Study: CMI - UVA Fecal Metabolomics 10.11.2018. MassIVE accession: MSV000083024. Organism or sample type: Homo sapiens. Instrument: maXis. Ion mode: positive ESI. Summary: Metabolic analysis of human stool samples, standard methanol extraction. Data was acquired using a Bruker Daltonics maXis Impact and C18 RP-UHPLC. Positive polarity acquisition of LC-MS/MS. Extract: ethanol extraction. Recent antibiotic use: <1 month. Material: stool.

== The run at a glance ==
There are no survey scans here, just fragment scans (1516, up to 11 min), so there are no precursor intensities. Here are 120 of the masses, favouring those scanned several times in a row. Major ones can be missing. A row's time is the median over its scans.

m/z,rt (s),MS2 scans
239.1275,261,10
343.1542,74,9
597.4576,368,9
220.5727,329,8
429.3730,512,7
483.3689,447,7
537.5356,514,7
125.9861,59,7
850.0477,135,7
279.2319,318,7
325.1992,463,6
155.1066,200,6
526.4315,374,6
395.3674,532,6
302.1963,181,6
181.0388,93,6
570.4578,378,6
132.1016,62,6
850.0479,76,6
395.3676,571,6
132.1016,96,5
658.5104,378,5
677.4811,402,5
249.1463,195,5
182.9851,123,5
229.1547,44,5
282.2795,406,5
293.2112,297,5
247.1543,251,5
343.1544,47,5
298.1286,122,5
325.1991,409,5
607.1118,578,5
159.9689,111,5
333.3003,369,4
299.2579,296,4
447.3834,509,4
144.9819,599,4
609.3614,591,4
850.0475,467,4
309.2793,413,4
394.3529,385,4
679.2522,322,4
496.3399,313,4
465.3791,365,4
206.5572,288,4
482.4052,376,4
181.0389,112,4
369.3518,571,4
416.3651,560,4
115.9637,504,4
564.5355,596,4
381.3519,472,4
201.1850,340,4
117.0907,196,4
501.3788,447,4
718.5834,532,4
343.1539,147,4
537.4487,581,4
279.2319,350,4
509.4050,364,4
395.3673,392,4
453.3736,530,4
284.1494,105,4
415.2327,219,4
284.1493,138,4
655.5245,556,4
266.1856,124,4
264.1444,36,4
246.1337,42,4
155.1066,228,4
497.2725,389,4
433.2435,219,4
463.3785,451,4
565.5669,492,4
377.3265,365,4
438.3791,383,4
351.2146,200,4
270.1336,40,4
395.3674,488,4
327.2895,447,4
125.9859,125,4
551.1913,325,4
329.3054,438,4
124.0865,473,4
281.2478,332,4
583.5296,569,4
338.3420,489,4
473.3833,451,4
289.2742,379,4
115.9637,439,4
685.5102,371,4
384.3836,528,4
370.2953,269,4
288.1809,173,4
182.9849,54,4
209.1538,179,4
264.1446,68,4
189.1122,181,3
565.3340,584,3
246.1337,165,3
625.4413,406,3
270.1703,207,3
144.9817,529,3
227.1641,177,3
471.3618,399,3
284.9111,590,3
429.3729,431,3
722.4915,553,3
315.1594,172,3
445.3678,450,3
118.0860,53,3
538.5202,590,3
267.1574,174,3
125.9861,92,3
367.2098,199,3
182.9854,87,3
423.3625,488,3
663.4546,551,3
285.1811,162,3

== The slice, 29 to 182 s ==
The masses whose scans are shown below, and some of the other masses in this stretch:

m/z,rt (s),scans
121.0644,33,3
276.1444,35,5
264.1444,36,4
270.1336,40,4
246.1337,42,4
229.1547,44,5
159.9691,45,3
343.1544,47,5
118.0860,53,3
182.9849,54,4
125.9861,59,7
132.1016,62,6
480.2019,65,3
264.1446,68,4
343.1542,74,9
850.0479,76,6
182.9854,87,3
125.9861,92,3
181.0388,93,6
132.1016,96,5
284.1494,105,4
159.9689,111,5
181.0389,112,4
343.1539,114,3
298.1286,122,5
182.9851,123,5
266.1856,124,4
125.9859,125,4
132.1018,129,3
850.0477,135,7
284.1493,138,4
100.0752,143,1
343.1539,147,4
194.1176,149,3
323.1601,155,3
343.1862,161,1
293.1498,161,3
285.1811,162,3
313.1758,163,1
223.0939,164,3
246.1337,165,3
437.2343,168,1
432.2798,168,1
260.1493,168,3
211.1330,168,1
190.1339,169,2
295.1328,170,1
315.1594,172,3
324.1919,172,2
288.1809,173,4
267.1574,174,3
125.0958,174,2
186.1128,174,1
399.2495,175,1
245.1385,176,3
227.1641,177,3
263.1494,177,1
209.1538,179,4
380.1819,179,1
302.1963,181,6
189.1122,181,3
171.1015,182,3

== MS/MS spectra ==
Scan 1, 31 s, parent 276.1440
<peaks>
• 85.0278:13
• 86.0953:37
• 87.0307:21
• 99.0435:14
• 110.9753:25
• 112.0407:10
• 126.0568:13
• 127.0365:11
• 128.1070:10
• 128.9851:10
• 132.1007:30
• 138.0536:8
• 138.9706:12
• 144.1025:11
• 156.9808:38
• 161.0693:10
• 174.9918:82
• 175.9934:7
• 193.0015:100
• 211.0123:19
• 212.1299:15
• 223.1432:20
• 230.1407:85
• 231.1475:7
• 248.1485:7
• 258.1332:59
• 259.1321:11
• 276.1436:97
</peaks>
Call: The ion is C12H22NO6+. A better scan would help confirm this.

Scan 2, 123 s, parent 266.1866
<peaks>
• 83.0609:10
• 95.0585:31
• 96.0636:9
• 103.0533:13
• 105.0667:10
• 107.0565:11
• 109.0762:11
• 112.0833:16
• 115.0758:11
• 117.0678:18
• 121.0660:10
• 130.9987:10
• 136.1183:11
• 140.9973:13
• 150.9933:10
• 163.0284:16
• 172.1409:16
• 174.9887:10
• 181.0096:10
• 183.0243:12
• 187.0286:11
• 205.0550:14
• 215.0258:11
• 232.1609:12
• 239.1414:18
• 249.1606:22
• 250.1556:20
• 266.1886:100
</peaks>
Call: Precursor loses NH3 to 249.1606. Low-mass fragments fit 115.0758 C6H11O2+, 109.0762 C6H9N2+, 83.0609 C4H7N2+.

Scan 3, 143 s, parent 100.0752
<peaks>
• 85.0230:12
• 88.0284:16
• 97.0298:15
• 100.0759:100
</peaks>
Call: Ion formula probably C5H10NO+. A better scan would help confirm this.

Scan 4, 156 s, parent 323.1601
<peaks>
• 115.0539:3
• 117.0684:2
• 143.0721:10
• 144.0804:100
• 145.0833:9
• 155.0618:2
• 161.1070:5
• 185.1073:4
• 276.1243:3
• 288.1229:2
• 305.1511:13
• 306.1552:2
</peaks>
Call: C16H23N2O5+; most likely C16H22N2O5 as [M+H]+. No structure assigned. (p = 0.97).
Peaks: 161.1070 C10H13N2+ | 144.0804 C10H10N+ | 143.0721 C10H9N+•
Chance of each structure for C16H22N2O5 [M+H]+: NCCc1cn(C2OC(CO)C(O)C(O)C2O)c2ccccc12 (25%) | not listed (75%)

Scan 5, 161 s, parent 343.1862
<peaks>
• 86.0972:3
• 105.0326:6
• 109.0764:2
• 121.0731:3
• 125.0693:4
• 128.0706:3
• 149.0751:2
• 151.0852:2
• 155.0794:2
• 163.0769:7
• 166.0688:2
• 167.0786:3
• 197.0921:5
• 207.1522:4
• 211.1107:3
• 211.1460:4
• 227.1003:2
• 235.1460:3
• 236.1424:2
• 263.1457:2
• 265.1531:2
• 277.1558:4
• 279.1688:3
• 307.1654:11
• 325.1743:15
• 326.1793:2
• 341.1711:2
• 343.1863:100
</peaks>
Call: C16H27N2O6+; most likely C16H26N2O6 as [M+H]+. No structure assigned. (p = 0.94).
Peaks: 343.1863 C16H27N2O6+ (precursor) | 325.1743 C16H25N2O5+ loss of H2O | 307.1654 C16H23N2O4+ loss of 2 H2O | 279.1688 C15H23N2O3+ loss of CH2O2 + H2O | 265.1531 C14H21N2O3+ loss of C2H6O3 | 211.1107 C15H15O+ | 197.0921 C9H13N2O3+ | 128.0706 C6H10NO2+ | 109.0764 C6H9N2+ | 105.0326 C7H5O+ | 86.0972 C5H12N+

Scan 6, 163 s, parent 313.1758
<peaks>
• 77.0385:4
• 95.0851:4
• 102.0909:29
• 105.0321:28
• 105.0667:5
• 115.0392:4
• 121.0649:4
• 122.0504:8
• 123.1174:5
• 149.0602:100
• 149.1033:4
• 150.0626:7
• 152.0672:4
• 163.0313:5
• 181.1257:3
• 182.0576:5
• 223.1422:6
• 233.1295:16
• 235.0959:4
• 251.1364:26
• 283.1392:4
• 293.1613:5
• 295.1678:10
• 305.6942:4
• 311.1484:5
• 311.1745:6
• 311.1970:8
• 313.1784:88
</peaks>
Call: Candidate ion formulas, none certain: C15H25N2O5+ 0.69. The first would be C15H24N2O5 as [M+H]+. Assuming C15H25N2O5+: assigned ions: 235.0959 C13H15O4+, 149.0602 C9H9O2+, 123.1174 C9H15+, 102.0909 C5H12NO+, 95.0851 C7H11+, 77.0385 C6H5+.

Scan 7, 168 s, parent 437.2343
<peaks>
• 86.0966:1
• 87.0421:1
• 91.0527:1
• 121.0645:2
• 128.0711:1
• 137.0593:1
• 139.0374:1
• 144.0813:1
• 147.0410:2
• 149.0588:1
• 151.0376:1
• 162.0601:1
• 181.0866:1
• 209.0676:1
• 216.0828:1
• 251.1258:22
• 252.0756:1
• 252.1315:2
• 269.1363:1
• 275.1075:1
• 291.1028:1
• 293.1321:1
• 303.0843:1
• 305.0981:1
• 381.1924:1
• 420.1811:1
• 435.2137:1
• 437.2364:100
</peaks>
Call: Ion formula probably C18H38NaO10+. This ion alone may not settle the call.

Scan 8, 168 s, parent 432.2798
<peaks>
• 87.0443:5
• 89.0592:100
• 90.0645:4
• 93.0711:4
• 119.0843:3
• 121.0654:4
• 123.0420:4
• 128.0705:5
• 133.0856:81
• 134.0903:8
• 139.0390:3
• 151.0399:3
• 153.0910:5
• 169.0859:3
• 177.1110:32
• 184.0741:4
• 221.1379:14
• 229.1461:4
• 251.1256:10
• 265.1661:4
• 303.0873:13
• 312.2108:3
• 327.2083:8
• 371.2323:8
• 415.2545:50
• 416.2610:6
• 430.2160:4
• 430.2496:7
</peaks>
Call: Likely Nonaethylene glycol, OCCOCCOCCOCCOCCOCCOCCOCCOCCO (C18H38O10, [M+NH4]+). (p = 0.83).
Peaks: 415.2545 C18H39O10+ loss of NH3 | 221.1379 C10H21O5+ (piece *CCOCCOCCOCCOCCO) | 177.1110 C8H17O4+ (piece *CCOCCOCCOCCO) | 153.0910 C9H13O2+ | 133.0856 C6H13O3+ (piece *CCOCCOCCO) | 89.0592 C4H9O2+ (piece *CCOCCO) | 87.0443 C4H7O2+
Chance of each structure for C18H38O10 [M+NH4]+: Nonaethylene glycol, OCCOCCOCCOCCOCCOCCOCCOCCOCCO (83%) | not listed (17%)

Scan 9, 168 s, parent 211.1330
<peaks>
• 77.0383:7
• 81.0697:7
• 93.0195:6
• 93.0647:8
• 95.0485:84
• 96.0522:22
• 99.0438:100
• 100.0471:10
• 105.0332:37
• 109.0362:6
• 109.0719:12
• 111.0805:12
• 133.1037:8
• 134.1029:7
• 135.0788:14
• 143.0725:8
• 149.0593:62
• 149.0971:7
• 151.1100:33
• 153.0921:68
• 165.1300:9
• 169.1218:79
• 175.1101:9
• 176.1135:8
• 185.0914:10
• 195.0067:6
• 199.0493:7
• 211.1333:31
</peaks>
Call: C12H19O3+; most likely C12H18O3 as [M+H]+. No structure assigned. A better scan would help confirm this. (p = 0.78).
Peaks: 211.1333 C12H19O3+ (precursor) | 169.1218 C10H17O2+ loss of C2H2O | 149.0593 C9H9O2+ | 111.0805 C7H11O+ | 105.0332 C7H5O+ | 99.0438 C5H7O2+ | 95.0485 C6H7O+ | 81.0697 C6H9+ | 77.0383 C6H5+
Chance of each structure for C12H18O3 [M+H]+: CC(=O)C=CC1C2(C)CC(O)CC1(C)O2 (10%) | not listed (90%)

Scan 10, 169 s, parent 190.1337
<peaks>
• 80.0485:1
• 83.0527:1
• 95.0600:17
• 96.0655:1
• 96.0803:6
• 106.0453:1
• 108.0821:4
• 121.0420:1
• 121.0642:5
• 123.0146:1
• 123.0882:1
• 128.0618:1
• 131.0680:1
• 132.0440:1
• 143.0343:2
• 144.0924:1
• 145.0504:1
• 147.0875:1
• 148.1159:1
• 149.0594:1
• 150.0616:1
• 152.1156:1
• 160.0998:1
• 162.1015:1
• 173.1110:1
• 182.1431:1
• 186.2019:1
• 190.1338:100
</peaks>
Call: C11H16N3+; most likely C11H15N3 as [M+H]+. No structure assigned. (p = 0.84).
Peaks: 190.1338 C11H16N3+ (precursor) | 162.1015 C9H12N3+ loss of C2H4 | 121.0642 C6H7N3+• | 96.0803 C6H10N+ loss of C5H6N2 | 95.0600 C5H7N2+ loss of C6H9N | 80.0485 C5H6N+
Chance of each structure for C11H15N3 [M+H]+: 3-pyridin-3-yl-3,8-diazabicyclo[3.2.1]octane, c1cncc(N2CC3CCC(C2)N3)c1 (4%) | 6-pyrazin-2-yl-1-azabicyclo[3.2.1]octane, c1cnc(C2CN3CCCC2C3)cn1 (4%) | 7-(5-methylpyrazin-2-yl)-1-azabicyclo[2.2.1]heptane, Cc1cnc(C2C3CCN2CC3)cn1 (3%) | not listed (89%)

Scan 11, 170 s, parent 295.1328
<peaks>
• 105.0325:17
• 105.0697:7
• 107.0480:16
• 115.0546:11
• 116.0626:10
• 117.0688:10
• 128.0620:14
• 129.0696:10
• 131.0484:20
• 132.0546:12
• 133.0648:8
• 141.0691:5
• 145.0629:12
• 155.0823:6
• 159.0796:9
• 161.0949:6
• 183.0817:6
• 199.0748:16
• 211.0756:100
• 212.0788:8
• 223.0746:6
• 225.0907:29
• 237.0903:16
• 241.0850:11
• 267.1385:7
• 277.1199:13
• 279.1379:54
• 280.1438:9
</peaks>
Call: The ion is C19H19O3+. (p = 0.98).
Peaks: 267.1385 C18H19O2+ loss of CO | 241.0850 C15H13O3+ loss of C4H6 | 237.0903 C16H13O2+ loss of C3H6O | 225.0907 C15H13O2+ loss of C4H6O | 223.0746 C15H11O2+ loss of C4H8O | 211.0756 C14H11O2+ loss of C5H8O | 199.0748 C13H11O2+ loss of C6H8O | 161.0949 C11H13O+ | 159.0796 C11H11O+ | 141.0691 C11H9+ | 133.0648 C9H9O+ | 131.0484 C9H7O+ | 129.0696 C10H9+ | 128.0620 C10H8+• | 117.0688 C9H9+ | 116.0626 C9H8+• | 115.0546 C9H7+ | 107.0480 C7H7O+ | 105.0697 C8H9+ | 105.0325 C7H5O+

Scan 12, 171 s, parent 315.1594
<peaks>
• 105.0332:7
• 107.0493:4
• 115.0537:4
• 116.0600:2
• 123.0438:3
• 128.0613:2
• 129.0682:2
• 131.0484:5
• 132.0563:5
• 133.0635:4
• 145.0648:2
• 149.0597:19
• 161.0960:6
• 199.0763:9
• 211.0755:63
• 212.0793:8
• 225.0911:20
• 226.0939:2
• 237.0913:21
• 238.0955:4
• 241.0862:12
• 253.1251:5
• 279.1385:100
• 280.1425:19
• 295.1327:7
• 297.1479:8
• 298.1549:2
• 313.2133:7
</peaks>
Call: The ion is C19H23O4+. (p = 1.00).
Peaks: 297.1479 C19H21O3+ loss of H2O | 279.1385 C19H19O2+ loss of 2 H2O | 241.0862 C15H13O3+ loss of C4H10O | 237.0913 C16H13O2+ | 225.0911 C15H13O2+ loss of C4H10O2 | 211.0755 C14H11O2+ | 161.0960 C11H13O+ | 149.0597 C9H9O2+ | 131.0484 C9H7O+ | 115.0537 C9H7+ | 107.0493 C7H7O+ | 105.0332 C7H5O+

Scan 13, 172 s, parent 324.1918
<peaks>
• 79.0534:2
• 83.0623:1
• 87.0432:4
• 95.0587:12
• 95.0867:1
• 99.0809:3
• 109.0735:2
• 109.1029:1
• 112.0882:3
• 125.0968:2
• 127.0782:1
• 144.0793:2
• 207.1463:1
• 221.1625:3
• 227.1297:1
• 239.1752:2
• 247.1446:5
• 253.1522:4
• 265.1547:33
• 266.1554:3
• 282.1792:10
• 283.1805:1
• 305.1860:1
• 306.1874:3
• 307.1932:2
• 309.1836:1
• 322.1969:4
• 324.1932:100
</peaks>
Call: Low-mass fragments fit 99.0809 C6H11O+, 87.0432 C4H7O2+.

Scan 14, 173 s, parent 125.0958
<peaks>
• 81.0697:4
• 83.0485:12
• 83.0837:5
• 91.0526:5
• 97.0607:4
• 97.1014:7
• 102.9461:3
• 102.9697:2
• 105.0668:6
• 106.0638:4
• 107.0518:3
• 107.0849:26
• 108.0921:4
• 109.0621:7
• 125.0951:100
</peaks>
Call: C8H13O+; most likely C8H12O as [M+H]+. No structure assigned. A better scan would help confirm this. (p = 0.74).
Peaks: 125.0951 C8H13O+ (precursor) | 107.0849 C8H11+ loss of H2O | 97.1014 C7H13+ loss of CO | 83.0485 C5H7O+ loss of C3H6 | 81.0697 C6H9+ loss of C2H4O
Chance of each structure for C8H12O [M+H]+: 2,4-dimethylcyclohex-2-en-1-one, CC1=CC(C)CCC1=O (10%) | 3,4-dimethylcyclohex-2-en-1-one, CC1=CC(=O)CCC1C (6%) | 1-(5-methylcyclopenten-1-yl)ethanone, CC(=O)C1=CCCC1C (3%) | 2,3-Dimethyl-2-cyclohexen-1-one, CC1=C(C)C(=O)CCC1 (3%) | not listed (78%)

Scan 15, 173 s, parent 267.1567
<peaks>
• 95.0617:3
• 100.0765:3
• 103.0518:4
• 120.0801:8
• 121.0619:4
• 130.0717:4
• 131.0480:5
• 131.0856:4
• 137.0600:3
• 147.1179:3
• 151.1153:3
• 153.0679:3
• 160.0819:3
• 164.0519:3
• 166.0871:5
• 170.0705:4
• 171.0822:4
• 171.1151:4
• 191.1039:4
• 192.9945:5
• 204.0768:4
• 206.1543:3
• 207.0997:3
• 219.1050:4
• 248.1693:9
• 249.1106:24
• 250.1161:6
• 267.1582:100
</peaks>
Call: Low-mass fragments fit 120.0801 C8H10N+. Possible markers: 120.0801 (phenylalanine immonium).

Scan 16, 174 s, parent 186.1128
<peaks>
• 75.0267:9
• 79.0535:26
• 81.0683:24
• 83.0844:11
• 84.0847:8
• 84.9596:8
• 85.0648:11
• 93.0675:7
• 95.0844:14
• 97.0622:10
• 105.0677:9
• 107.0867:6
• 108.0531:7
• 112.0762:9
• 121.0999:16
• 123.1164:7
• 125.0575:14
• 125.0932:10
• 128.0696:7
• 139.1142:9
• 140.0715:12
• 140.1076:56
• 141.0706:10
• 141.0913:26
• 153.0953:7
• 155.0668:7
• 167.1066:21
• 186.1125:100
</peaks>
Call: The ion is C9H16NO3+.

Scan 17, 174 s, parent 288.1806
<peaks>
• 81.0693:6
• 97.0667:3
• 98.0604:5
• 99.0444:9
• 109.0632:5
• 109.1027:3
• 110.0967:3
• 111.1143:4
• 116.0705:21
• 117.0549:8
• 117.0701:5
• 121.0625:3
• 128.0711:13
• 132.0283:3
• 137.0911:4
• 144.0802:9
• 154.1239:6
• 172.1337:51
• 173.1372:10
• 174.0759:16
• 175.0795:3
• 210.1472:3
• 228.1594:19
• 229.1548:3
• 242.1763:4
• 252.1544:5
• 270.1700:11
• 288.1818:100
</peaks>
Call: Precursor loses H2O to 270.1700, C2H4O2 to 228.1594. Candidate ion formulas, none certain: C14H26NO5+ 0.91. The first would be C14H25NO5 as [M+H]+. Assuming C14H26NO5+: peaks explained: 270.1700 C14H24NO4+, 228.1594 C12H22NO3+, 174.0759 C7H12NO4+, 172.1337 C9H18NO2+, 144.0802 C10H10N+, 132.0283 C4H6NO4+, 128.0711 C6H10NO2+, 117.0701 C9H9+, 117.0549 C5H9O3+, 116.0705 C5H10NO2+, 110.0967 C7H12N+, 99.0444 C5H7O2+, 98.0604 C5H8NO+, 81.0693 C6H9+.

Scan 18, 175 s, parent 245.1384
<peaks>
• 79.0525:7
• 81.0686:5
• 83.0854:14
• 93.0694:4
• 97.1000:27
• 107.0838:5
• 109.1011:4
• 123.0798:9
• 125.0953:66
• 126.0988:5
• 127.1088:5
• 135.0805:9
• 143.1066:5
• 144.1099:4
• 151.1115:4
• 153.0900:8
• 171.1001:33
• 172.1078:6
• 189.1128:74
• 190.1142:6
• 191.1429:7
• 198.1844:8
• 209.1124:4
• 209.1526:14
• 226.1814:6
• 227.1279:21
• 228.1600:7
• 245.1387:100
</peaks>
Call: The ion is C12H21O5+. A better scan would help confirm this.

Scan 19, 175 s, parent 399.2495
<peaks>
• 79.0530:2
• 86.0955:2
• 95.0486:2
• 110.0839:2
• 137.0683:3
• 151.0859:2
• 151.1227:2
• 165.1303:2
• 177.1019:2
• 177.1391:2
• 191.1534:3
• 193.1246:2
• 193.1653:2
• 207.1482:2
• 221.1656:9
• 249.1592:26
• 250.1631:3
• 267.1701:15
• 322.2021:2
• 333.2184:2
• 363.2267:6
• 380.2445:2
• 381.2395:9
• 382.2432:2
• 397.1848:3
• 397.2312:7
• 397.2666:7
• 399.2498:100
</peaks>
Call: Ion formula probably C20H35N2O6+. (p = 0.63).
Peaks: 399.2498 C20H35N2O6+ (precursor) | 363.2267 C20H31N2O4+ loss of 2 H2O | 322.2021 C18H28NO4+ loss of C2H7NO2 | 267.1701 C14H23N2O3+ | 249.1592 C14H21N2O2+ | 207.1482 C12H19N2O+ | 191.1534 C12H19N2+ | 177.1391 C11H17N2+ | 177.1019 C10H13N2O+ | 151.1227 C9H15N2+ | 151.0859 C8H11N2O+ | 95.0486 C6H7O+ | 86.0955 C5H12N+

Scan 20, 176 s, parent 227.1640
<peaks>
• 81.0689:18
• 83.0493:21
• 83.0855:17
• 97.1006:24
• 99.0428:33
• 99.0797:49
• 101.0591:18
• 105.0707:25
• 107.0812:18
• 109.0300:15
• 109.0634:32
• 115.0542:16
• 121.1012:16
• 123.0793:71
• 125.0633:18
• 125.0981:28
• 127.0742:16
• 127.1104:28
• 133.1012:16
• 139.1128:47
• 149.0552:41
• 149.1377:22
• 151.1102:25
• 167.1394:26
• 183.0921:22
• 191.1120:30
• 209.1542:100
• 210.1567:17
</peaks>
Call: The ion is C13H23O3+.

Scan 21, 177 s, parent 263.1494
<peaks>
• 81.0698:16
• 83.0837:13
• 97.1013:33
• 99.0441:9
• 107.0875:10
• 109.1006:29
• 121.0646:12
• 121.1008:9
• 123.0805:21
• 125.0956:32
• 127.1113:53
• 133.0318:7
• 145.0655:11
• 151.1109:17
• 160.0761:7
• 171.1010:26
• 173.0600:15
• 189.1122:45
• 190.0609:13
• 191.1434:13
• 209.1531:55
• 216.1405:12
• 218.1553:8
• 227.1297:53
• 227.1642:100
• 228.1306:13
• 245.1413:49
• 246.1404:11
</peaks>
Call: C12H23O6+; most likely C12H22O6 as [M+H]+. No structure assigned.

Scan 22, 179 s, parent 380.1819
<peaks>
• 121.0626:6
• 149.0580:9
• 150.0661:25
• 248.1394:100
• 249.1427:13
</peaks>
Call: Likely CCCCCC(=O)Cc1cnc2ccn(C3OC(CO)C(O)C3O)c(=O)n12 (C18H25N3O6, [M+H]+). (p = 0.76).
Peaks: 248.1394 C13H18N3O2+ (piece *n1ccc2ncc(CC(=O)CCCCC)n2c1=O) | 150.0661 C7H8N3O+
Chance of each structure for C18H25N3O6 [M+H]+: CCCCCC(=O)Cc1cnc2ccn(C3OC(CO)C(O)C3O)c(=O)n12 (76%) | not listed (24%)

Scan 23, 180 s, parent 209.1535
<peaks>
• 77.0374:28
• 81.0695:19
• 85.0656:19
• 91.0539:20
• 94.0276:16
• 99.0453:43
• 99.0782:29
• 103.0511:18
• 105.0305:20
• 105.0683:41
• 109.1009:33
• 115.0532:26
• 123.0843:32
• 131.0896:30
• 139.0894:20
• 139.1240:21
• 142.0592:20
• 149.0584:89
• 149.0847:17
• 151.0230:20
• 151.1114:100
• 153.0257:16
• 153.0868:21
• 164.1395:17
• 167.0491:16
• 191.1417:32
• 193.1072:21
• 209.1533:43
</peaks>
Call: The ion is C13H21O2+. Some main peaks are unassigned, so the spectrum may be mixed.

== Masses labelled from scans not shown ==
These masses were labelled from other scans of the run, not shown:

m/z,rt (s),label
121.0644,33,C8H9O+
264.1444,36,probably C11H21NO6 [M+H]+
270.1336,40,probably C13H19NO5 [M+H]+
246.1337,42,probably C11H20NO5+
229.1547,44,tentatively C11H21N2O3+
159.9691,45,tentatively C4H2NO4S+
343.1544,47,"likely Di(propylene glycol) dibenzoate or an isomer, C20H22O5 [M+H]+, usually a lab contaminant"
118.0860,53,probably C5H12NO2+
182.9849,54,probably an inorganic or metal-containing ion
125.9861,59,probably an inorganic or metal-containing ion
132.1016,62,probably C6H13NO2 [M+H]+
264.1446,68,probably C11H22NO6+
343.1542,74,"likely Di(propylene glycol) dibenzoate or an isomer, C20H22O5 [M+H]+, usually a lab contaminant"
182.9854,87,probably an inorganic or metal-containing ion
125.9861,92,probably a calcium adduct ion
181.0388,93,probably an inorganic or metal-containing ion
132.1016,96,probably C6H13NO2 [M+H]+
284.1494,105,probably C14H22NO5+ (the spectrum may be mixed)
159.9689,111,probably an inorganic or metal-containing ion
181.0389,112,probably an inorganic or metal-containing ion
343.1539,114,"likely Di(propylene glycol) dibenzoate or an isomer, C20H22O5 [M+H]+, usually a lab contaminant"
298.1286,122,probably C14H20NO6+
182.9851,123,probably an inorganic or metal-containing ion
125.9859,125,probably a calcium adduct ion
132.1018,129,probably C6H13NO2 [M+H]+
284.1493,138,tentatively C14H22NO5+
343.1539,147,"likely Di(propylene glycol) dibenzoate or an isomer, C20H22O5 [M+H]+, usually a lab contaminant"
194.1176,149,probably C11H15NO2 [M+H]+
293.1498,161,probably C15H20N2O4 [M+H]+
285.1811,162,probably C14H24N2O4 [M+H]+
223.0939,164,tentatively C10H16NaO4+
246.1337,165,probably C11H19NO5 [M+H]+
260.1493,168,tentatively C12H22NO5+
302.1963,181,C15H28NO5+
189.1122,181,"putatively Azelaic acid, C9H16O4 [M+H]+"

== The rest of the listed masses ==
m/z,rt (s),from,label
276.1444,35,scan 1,probably C12H22NO6+
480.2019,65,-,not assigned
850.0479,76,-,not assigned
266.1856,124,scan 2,not assigned
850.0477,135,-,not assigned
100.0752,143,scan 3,tentatively C5H10NO+
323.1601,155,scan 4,probably C16H22N2O5 [M+H]+
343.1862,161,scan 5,probably C16H26N2O6 [M+H]+
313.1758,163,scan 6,not assigned
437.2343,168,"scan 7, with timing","probably [M+Na]+ of the molecule that gives 432.2798 (likely Nonaethylene glycol), usually a lab contaminant"
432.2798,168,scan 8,"likely Nonaethylene glycol, C18H38O10 [M+NH4]+, usually a lab contaminant"
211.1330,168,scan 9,probably C12H18O3 [M+H]+
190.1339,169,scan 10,probably C11H15N3 [M+H]+
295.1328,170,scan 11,C19H19O3+
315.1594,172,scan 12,C19H23O4+
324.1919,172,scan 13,not assigned
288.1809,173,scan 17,not assigned
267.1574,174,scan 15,not assigned
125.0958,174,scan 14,probably C8H12O [M+H]+
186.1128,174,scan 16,probably C9H16NO3+
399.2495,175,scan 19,tentatively C20H35N2O6+
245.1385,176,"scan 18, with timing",probably [M+H-H2O]+ of the molecule that gives 263.1494 (C12H22O6)
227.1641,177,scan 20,probably C13H23O3+
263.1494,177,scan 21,probably C12H22O6 [M+H]+
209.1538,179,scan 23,probably C13H21O2+ (the spectrum may be mixed)
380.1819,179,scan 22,"likely CCCCCC(=O)Cc1cnc2ccn(C3OC(CO)C(O)C3O)c(=O)n12, C18H25N3O6 [M+H]+"
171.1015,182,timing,probably [M+H-H2O]+ of the molecule that gives 189.1122 (putatively Azelaic acid)

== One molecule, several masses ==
- At 168 s, 2 masses probably come from one molecule, likely Nonaethylene glycol (C18H38O10), usually a lab contaminant: 432.2798 [M+NH4]+ and 437.2343 [M+Na]+.
- At 177 s, 2 masses probably come from one molecule, C12H22O6: 263.1494 [M+H]+ and 245.1385 [M+H-H2O]+.
- At 181 s, 2 masses probably come from one molecule, putatively Azelaic acid (C9H16O4): 189.1122 [M+H]+ and 171.1015 [M+H-H2O]+.